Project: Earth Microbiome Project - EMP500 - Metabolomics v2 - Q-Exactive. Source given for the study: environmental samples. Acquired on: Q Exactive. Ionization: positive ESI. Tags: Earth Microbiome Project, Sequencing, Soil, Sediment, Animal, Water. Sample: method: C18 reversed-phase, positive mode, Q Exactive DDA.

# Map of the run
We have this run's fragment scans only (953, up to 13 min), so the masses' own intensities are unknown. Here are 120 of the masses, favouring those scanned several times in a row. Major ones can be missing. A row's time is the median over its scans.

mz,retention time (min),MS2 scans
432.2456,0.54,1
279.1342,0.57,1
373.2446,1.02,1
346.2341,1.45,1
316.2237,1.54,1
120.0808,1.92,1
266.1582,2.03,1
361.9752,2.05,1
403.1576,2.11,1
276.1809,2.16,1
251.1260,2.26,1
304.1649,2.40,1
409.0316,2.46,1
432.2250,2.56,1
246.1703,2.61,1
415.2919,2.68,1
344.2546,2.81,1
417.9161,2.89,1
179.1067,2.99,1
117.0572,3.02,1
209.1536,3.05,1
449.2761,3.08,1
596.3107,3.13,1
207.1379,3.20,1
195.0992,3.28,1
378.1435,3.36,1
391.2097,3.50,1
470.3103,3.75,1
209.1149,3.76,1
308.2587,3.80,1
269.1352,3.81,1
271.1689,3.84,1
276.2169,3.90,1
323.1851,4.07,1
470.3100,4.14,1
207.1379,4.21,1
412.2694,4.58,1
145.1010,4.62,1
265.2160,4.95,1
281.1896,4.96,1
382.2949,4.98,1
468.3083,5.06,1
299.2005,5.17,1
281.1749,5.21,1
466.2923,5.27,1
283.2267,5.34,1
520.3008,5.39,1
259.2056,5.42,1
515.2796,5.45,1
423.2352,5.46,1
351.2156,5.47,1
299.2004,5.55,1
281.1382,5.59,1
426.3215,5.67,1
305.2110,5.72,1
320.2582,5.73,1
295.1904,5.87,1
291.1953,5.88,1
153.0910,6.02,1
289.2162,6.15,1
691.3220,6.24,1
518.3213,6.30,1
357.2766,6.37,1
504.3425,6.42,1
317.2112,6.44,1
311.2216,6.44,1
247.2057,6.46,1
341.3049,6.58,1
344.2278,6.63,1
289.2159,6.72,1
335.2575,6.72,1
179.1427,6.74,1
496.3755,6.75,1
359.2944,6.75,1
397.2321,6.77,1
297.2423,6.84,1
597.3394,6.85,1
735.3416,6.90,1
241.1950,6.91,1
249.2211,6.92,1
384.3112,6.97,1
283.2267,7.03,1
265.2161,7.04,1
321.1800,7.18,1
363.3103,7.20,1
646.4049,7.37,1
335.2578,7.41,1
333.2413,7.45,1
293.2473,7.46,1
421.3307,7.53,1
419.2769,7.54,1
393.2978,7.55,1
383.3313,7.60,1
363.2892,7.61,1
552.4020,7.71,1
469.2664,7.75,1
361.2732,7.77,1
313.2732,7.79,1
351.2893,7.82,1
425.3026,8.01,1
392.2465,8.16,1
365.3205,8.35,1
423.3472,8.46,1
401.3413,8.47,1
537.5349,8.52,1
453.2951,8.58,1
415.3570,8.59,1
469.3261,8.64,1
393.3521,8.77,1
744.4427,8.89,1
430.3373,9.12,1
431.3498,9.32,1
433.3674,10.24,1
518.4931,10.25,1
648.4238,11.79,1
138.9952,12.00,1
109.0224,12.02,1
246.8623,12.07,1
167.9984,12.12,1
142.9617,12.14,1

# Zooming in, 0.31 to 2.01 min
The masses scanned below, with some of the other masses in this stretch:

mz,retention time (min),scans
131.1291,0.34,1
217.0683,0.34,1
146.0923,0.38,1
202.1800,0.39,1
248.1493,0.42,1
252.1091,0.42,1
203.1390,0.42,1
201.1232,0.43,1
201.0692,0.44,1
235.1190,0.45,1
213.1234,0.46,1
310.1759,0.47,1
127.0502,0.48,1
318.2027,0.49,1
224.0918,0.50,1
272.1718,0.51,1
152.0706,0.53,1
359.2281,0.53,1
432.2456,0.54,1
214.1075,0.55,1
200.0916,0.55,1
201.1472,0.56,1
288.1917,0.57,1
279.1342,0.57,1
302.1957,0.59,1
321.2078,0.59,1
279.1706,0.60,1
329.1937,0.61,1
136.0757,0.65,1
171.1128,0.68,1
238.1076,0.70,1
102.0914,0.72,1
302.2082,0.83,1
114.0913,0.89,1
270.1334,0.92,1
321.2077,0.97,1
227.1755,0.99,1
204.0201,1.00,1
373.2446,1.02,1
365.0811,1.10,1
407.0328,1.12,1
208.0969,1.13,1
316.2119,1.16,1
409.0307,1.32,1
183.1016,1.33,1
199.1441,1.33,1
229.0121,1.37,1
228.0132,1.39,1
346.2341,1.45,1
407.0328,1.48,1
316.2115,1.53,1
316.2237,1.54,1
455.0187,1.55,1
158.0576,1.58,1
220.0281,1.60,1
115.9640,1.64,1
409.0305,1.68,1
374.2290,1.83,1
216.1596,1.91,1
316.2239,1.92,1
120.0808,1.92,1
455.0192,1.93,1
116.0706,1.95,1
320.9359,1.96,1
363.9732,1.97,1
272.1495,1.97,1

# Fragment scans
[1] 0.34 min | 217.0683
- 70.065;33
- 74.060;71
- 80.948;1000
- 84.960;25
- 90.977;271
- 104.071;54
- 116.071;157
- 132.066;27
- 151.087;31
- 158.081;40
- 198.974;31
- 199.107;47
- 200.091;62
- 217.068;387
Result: Tentative composition C7H14NaO6+. This spectrum alone may not be enough to confirm it. Much of the strong signal is not assigned to this ion.

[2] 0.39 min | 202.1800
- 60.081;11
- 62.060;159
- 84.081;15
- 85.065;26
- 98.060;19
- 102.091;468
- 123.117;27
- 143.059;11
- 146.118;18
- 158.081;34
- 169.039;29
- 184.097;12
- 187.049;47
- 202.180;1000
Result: Putatively 4-Hydroxy-1-(2-hydroxyethyl)-2,2,6,6-tetramethylpiperidine (C11H23NO2, [M+H]+): CC1(C)CC(O)CC(C)(C)N1CCO.
Peaks: m/z 62.060 C2H8NO+; m/z 84.081 C5H10N+ tetrahydropyridinium (piperidine type); m/z 85.065 C5H9O+; m/z 102.091 C5H12NO+; m/z 123.117 C9H15+; m/z 146.118 C7H16NO2+ (loss of C4H8); m/z 202.180 C11H24NO2+ precursor

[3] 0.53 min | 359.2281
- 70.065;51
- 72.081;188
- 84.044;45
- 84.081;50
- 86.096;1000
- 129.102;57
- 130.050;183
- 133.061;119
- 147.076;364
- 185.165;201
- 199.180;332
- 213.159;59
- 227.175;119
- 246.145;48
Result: C16H31N4O5+; most likely C16H30N4O5 as [M+H]+. No structure assigned. Likely class: Polypeptides.
Peaks: m/z 70.065 C4H8N+; m/z 72.081 C4H10N+; m/z 84.044 C4H6NO+; m/z 84.081 C5H10N+; m/z 86.096 C5H12N+; m/z 129.102 C6H13N2O+; m/z 130.050 C5H8NO3+; m/z 133.061 C4H9N2O3+; m/z 147.076 C5H11N2O3+; m/z 185.165 C10H21N2O+; m/z 199.180 C11H23N2O+; m/z 213.159 C11H21N2O2+; m/z 227.175 C12H23N2O2+; m/z 246.145 C10H20N3O4+

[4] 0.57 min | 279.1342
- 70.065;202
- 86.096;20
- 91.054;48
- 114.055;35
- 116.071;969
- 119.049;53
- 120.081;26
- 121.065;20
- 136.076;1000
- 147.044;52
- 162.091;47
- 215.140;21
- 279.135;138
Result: [M+H]+, C14H18N2O4, NC(Cc1ccc(O)cc1)C(=O)N1CCCC1C(=O)O, tyrosyl-proline [level 2].
Peaks: m/z 70.065 C4H8N+ pyrrolinium (proline/pyrrolidine immonium); m/z 91.054 C7H7+ benzyl/tropylium; m/z 114.055 C5H8NO2+ (piece *N1CCCC1C(=O)O); m/z 116.071 C5H10NO2+ (piece *N1CCCC1C(=O)O); m/z 119.049 C8H7O+; m/z 121.065 C8H9O+; m/z 136.076 C8H10NO+ tyrosine immonium; m/z 147.044 C9H7O2+; m/z 279.135 C14H19N2O4+ precursor

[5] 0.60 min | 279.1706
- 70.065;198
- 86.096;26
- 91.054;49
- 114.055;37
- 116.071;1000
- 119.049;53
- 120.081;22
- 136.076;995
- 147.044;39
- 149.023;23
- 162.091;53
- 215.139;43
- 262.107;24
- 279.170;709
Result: Tentative composition C15H23N2O3+. This ion alone may not settle the call.
Peaks: m/z 70.065 C4H8N+; m/z 91.054 C7H7+; m/z 116.071 C5H10NO2+; m/z 119.049 C8H7O+; m/z 136.076 C8H10NO+; m/z 162.091 C10H12NO+; m/z 215.139 C10H19N2O3+ (loss of C5H4); m/z 279.170 C15H23N2O3+ precursor

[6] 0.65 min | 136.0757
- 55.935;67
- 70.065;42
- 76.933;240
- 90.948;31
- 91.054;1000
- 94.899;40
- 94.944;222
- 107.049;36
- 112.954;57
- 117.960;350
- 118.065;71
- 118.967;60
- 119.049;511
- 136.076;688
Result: Ion formula C8H10NO+; adduct and structure open.
Peaks: m/z 70.065 C4H8N+ (loss of C4H2O); m/z 91.054 C7H7+ (loss of CH3NO); m/z 118.065 C8H8N+ (loss of H2O); m/z 119.049 C8H7O+ (loss of NH3); m/z 136.076 C8H10NO+ precursor

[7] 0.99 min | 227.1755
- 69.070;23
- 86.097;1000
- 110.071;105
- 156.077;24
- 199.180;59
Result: Ion formula C12H23N2O2+; adduct and structure open.
Peaks: m/z 86.097 C5H12N+; m/z 199.180 C11H23N2O+ (loss of CO)

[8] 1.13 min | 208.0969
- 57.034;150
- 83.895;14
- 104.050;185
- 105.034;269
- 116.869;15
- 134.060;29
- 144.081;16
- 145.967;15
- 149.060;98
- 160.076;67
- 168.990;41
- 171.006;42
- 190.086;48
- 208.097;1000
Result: Ion formula C11H14NO3+; adduct and structure open.
Peaks: m/z 57.034 C3H5O+; m/z 104.050 C7H6N+; m/z 105.034 C7H5O+; m/z 134.060 C8H8NO+ (loss of C3H6O2); m/z 144.081 C10H10N+ (loss of CH2O2 + H2O); m/z 149.060 C9H9O2+ (loss of C2H5NO); m/z 160.076 C10H10NO+ (loss of CH4O2); m/z 190.086 C11H12NO2+ (loss of H2O); m/z 208.097 C11H14NO3+ precursor
Chance of each structure: [4-(hydroxymethyl)-2-phenyl-5H-1,3-oxazol-4-yl]methanol, OCC1(CO)COC(c2ccccc2)=N1 as [M+H]+ (38%); [5-(hydroxymethyl)-2-phenyl-4H-1,3-oxazol-5-yl]methanol, OCC1(CO)CN=C(c2ccccc2)O1 as [M+H]+ (5%); N-[1,3-dihydroxy-2-(hydroxymethyl)propan-2-yl]benzamide, O=C(NC(CO)(CO)CO)c1ccccc1 as [M+H-H2O]+ (3%); other (54%)

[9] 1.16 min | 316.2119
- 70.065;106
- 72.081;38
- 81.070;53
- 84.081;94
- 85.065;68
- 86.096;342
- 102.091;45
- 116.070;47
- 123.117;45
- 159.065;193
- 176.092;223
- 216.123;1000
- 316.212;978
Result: [M+H]+ of C16H29NO5; best candidate, uncertain: COC(=O)CCC(=O)OCCN1C(C)(C)CC(O)CC1(C)C.
Peaks: m/z 70.065 C4H8N+; m/z 81.070 C6H9+; m/z 84.081 C5H10N+; m/z 85.065 C5H9O+; m/z 86.096 C5H12N+; m/z 102.091 C5H12NO+; m/z 116.070 C5H10NO2+; m/z 123.117 C9H15+; m/z 159.065 C7H11O4+; m/z 176.092 C7H14NO4+; m/z 216.123 C10H18NO4+; m/z 316.212 C16H30NO5+ precursor
Chance of each structure for C16H29NO5 [M+H]+: COC(=O)CCC(=O)OCCN1C(C)(C)CC(O)CC1(C)C (59%); C=C(CC(=O)OC)OOCCN1C(C)(C)CC(O)CC1(C)C (4%); other (37%)

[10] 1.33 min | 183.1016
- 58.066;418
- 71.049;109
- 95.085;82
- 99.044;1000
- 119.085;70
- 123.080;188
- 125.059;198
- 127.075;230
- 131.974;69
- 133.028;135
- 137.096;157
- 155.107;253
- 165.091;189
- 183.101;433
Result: Ion formula C10H15O3+; adduct and structure open.
Peaks: m/z 71.049 C4H7O+; m/z 95.085 C7H11+ (loss of C3H4O3); m/z 99.044 C5H7O2+ (loss of C5H8O); m/z 119.085 C9H11+ (loss of CH2O2 + H2O); m/z 123.080 C8H11O+ (loss of C2H4O2); m/z 125.059 C7H9O2+ (loss of C3H6O); m/z 127.075 C7H11O2+ (loss of C3H4O); m/z 137.096 C9H13O+ (loss of CH2O2); m/z 155.107 C9H15O2+ (loss of CO); m/z 165.091 C10H13O2+ (loss of H2O); m/z 183.101 C10H15O3+ precursor

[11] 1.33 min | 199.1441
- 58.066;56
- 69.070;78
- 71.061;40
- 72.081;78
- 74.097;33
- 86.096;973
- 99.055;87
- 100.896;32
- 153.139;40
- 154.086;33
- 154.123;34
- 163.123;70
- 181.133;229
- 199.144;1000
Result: Ion formula C10H19N2O2+; adduct and structure open.
Peaks: m/z 58.066 C3H8N+; m/z 69.070 C5H9+; m/z 71.061 C3H7N2+; m/z 72.081 C4H10N+; m/z 86.096 C5H12N+; m/z 99.055 C4H7N2O+; m/z 153.139 C9H17N2+ (loss of CH2O2); m/z 163.123 C10H15N2+ (loss of 2 H2O); m/z 181.133 C10H17N2O+ (loss of H2O); m/z 199.144 C10H19N2O2+ precursor

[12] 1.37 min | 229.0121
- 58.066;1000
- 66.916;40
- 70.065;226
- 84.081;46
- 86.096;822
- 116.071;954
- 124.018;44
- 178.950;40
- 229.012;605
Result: No formula scored well. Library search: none.

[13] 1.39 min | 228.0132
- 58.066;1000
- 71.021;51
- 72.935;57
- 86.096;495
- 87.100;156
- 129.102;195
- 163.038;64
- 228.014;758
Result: No formula scored well. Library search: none.

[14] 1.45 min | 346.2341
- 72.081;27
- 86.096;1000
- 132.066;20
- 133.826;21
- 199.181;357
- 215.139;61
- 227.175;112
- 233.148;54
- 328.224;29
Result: C16H32N3O5+; most likely C16H31N3O5 as [M+H]+. No structure assigned. Likely class: Polypeptides.
Peaks: m/z 86.096 C5H12N+; m/z 199.181 C11H23N2O+; m/z 215.139 C10H19N2O3+; m/z 227.175 C12H23N2O2+

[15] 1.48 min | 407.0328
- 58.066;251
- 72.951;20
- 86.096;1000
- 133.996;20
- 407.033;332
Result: C15H25Br2N2O+; most likely C15H24Br2N2O as [M+H]+. No structure assigned. Likely class: Benzene and substituted derivatives.
Peaks: m/z 58.066 C3H8N+; m/z 86.096 C5H12N+; m/z 407.033 C15H25Br2N2O+ precursor
Chance of each structure for C15H24Br2N2O [M+H]+: Aplysamine-1, CN(C)CCCOc1c(Br)cc(CCN(C)C)cc1Br (46%); CNCCCc1cc(Br)c(OCCCN(C)C)c(Br)c1 (in silico) (3%); other (51%)

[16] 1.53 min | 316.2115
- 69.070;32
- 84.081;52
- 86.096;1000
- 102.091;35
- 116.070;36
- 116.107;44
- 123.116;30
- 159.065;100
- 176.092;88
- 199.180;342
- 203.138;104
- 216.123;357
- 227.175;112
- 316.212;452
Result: C16H30NO5+; most likely C16H29NO5 as [M+H]+. No structure assigned. This scan alone may not settle the call.
Peaks: m/z 84.081 C5H10N+; m/z 86.096 C5H12N+; m/z 116.107 C6H14NO+; m/z 159.065 C7H11O4+; m/z 176.092 C7H14NO4+; m/z 216.123 C10H18NO4+; m/z 316.212 C16H30NO5+ precursor
Chance of each structure for C16H29NO5 [M+H]+: COC(=O)CCC(=O)OCCN1C(C)(C)CC(O)CC1(C)C (44%); C=C(CC(=O)OC)OOCCN1C(C)(C)CC(O)CC1(C)C (5%); COC(=O)CCC(=O)OCCN1C(C)(C)CCC(O)C1(C)C (3%); other (48%)

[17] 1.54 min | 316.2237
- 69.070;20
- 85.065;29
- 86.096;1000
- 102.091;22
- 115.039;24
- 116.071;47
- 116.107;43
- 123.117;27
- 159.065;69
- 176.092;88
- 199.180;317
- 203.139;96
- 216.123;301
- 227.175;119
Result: C15H30N3O4+; most likely C15H29N3O4 as [M+H]+. No structure assigned.
Peaks: m/z 86.096 C5H12N+; m/z 116.071 C5H10NO2+; m/z 116.107 C6H14NO+; m/z 159.065 C7H11O4+; m/z 176.092 C7H14NO4+; m/z 199.180 C11H23N2O+; m/z 203.139 C9H19N2O3+; m/z 216.123 C10H18NO4+; m/z 227.175 C12H23N2O2+ (loss of C3H7NO2)
Chance of each structure for C15H29N3O4 [M+H]+: Ile-Ile-Ala, CCC(C)C(N)C(=O)NC(C(=O)NC(C)C(=O)O)C(C)CC (8%); Leu-Leu-Ala, CC(C)CC(N)C(=O)NC(CC(C)C)C(=O)NC(C)C(=O)O (6%); Ile-Leu-Ala, CCC(C)C(N)C(=O)NC(CC(C)C)C(=O)NC(C)C(=O)O (6%); Leu-Ile-Ala, CCC(C)C(NC(=O)C(N)CC(C)C)C(=O)NC(C)C(=O)O (5%); other (75%)

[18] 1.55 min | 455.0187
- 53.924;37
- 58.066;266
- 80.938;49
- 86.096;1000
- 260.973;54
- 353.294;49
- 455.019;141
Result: Small ions: 86.096 C5H12N+, 58.066 C3H8N+. Often a marker: 86.096 (leucine or isoleucine immonium); isomers are possible. No formula scored well. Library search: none.

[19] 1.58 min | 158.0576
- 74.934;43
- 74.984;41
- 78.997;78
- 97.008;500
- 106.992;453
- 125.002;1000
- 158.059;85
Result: Ion formula C8H9NNaO+; adduct and structure open. This ion alone may not settle the call. Much of the strong signal is not assigned to this ion.

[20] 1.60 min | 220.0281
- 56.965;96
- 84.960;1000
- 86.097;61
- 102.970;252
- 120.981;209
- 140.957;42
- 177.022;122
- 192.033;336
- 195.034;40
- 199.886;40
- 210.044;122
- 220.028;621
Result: Likely calcium adduct ion: CaC9H10NO3+.

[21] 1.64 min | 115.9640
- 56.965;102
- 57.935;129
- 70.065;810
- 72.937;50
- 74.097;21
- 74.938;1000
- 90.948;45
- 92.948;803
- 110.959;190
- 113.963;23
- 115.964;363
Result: Likely nickel adduct ion: NiC2H4NO+.

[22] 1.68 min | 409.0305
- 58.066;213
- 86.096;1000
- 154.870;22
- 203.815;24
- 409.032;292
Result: Small ions: 86.096 C5H12N+, 58.066 C3H8N+. Often a marker: 86.096 (leucine or isoleucine immonium); isomers are possible. No formula scored well. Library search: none.

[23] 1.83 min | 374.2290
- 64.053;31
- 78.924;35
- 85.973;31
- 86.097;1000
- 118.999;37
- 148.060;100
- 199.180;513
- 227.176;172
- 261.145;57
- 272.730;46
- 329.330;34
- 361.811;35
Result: C17H32N3O6+; most likely C17H31N3O6 as [M+H]+. No structure assigned.
Peaks: m/z 86.097 C5H12N+; m/z 148.060 C5H10NO4+; m/z 199.180 C11H23N2O+; m/z 227.176 C12H23N2O2+; m/z 261.145 C11H21N2O5+
Chance of each structure for C17H31N3O6 [M+H]+: Ile-Ile-Glu, CCC(C)C(N)C(=O)NC(C(=O)NC(CCC(=O)O)C(=O)O)C(C)CC (6%); Leu-Leu-Glu, CC(C)CC(N)C(=O)NC(CC(C)C)C(=O)NC(CCC(=O)O)C(=O)O (6%); Ile-Leu-Glu, CCC(C)C(N)C(=O)NC(CC(C)C)C(=O)NC(CCC(=O)O)C(=O)O (5%); other (83%)

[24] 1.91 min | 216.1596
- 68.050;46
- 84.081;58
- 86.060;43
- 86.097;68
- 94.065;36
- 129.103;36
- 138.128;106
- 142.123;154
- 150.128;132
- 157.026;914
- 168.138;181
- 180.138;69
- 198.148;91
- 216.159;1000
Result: Ion formula C11H22NO3+; adduct and structure open.

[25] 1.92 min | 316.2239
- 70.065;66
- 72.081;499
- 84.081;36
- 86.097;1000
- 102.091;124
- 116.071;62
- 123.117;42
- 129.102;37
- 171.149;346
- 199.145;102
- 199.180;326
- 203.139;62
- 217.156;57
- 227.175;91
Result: C15H30N3O4+; most likely C15H29N3O4 as [M+H]+. No structure assigned.
Peaks: m/z 70.065 C4H8N+; m/z 72.081 C4H10N+; m/z 86.097 C5H12N+; m/z 102.091 C5H12NO+; m/z 116.071 C5H10NO2+; m/z 123.117 C9H15+; m/z 171.149 C9H19N2O+; m/z 199.145 C10H19N2O2+; m/z 199.180 C11H23N2O+; m/z 203.139 C9H19N2O3+; m/z 227.175 C12H23N2O2+ (loss of C3H7NO2)

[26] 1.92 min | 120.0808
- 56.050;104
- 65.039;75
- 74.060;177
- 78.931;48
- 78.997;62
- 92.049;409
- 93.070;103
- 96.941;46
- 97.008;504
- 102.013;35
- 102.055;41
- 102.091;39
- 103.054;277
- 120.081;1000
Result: Ion formula C8H10N+; adduct and structure open.
Peaks: m/z 56.050 C3H6N+ (loss of C5H4); m/z 65.039 C5H5+ (loss of C3H5N); m/z 92.049 C6H6N+ (loss of C2H4); m/z 93.070 C7H9+ (loss of HCN); m/z 103.054 C8H7+ (loss of NH3); m/z 120.081 C8H10N+ precursor

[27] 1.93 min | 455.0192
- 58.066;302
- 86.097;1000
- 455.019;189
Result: Small ions: 86.097 C5H12N+, 58.066 C3H8N+. Often a marker: 86.097 (leucine or isoleucine immonium); isomers are possible. No formula scored well. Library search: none.

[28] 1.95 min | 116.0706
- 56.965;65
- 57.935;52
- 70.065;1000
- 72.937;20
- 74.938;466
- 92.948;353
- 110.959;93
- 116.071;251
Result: [M+H]+ of C5H9NO2, probably Proline, O=C(O)C1CCCN1.
Peaks: m/z 70.065 C4H8N+ pyrrolinium (proline/pyrrolidine immonium); m/z 116.071 C5H10NO2+ precursor
Chance of each structure for C5H9NO2 [M+H]+: Proline, O=C(O)C1CCCN1 (72%); other (28%)

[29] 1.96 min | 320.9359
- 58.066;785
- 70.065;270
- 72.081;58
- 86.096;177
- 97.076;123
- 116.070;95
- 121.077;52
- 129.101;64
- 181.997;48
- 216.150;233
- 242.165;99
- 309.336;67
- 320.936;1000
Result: Small ions: 116.070 C5H10NO2+, 97.076 C5H9N2+, 86.096 C5H12N+, 72.081 C4H10N+, 70.065 C4H8N+. Often a marker: 86.096 (leucine or isoleucine immonium), 70.065 (proline immonium); isomers are possible. No formula scored well. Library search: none.

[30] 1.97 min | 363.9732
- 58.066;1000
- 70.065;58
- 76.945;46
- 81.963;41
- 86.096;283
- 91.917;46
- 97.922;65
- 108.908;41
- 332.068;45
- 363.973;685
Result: Small ions: 86.096 C5H12N+, 70.065 C4H8N+. Often a marker: 86.096 (leucine or isoleucine immonium); isomers are possible. No formula scored well. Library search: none.

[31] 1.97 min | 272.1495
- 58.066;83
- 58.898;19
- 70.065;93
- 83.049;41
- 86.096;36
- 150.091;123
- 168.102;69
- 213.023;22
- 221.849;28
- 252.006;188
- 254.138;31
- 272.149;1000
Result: C13H22NO5+; most likely C13H21NO5 as [M+H]+. No structure assigned. This scan alone may not settle the call.
Peaks: m/z 58.066 C3H8N+; m/z 70.065 C4H8N+; m/z 83.049 C5H7O+; m/z 86.096 C5H12N+; m/z 150.091 C9H12NO+; m/z 168.102 C9H14NO2+; m/z 254.138 C13H20NO4+ (loss of H2O); m/z 272.149 C13H22NO5+ precursor

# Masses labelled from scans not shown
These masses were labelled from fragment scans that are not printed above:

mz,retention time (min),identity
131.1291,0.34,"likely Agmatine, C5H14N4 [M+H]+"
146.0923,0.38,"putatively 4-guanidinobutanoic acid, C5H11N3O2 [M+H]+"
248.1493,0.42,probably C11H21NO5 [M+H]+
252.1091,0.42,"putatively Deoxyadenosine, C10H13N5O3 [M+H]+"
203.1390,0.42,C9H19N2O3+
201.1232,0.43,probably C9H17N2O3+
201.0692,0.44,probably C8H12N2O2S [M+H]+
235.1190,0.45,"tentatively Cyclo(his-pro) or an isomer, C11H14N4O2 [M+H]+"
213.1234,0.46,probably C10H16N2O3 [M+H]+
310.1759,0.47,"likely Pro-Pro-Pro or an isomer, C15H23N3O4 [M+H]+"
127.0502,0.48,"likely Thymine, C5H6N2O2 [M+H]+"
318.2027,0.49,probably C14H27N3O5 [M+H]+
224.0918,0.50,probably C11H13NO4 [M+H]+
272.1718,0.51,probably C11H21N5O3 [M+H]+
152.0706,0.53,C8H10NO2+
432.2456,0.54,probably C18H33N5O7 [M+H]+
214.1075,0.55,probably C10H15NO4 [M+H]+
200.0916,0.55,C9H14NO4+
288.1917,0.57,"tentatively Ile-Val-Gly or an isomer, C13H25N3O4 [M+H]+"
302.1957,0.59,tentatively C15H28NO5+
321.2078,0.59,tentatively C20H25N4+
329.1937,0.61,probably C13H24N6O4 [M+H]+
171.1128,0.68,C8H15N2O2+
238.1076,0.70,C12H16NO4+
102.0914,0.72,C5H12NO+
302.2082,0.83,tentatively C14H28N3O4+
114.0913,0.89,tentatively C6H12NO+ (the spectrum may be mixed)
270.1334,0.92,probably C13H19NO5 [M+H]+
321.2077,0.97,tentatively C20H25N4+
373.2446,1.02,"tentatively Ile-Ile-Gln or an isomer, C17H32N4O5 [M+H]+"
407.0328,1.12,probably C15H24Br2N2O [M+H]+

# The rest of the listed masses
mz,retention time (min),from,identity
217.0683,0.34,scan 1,tentatively C7H14NaO6+ (the spectrum may be mixed)
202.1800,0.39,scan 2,"putatively 4-Hydroxy-1-(2-hydroxyethyl)-2,2,6,6-tetramethylpiperidine, C11H23NO2 [M+H]+, usually a lab contaminant"
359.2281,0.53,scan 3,probably C16H30N4O5 [M+H]+
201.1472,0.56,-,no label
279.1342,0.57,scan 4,"putatively tyrosyl-proline, C14H18N2O4 [M+H]+"
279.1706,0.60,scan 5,tentatively C15H23N2O3+
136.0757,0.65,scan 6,C8H10NO+
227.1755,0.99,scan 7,C12H23N2O2+
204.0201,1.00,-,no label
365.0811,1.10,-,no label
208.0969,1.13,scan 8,C11H14NO3+
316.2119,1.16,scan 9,"tentatively COC(=O)CCC(=O)OCCN1C(C)(C)CC(O)CC1(C)C, C16H29NO5 [M+H]+, usually a lab contaminant"
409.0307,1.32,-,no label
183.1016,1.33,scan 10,C10H15O3+
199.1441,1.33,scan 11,C10H19N2O2+
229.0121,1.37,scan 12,no label
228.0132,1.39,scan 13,no label
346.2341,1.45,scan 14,probably C16H31N3O5 [M+H]+
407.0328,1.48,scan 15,probably C15H24Br2N2O [M+H]+
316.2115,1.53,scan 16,probably C16H29NO5 [M+H]+
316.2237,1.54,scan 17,probably C15H29N3O4 [M+H]+
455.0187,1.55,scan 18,no label
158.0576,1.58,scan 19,probably C8H9NNaO+ (the spectrum may be mixed)
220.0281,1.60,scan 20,probably a calcium adduct ion
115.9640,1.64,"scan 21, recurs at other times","probably a nickel adduct ion (perhaps background, or a peak's tail)"
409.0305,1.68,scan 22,no label
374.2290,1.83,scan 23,probably C17H31N3O6 [M+H]+
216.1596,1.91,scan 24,probably C11H22NO3+
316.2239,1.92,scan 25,probably C15H29N3O4 [M+H]+
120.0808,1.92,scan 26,C8H10N+
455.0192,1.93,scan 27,no label
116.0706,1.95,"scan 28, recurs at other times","likely Proline, C5H9NO2 [M+H]+ (perhaps background, or a peak's tail)"
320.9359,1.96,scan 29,no label
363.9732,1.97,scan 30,no label
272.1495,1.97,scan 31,probably C13H21NO5 [M+H]+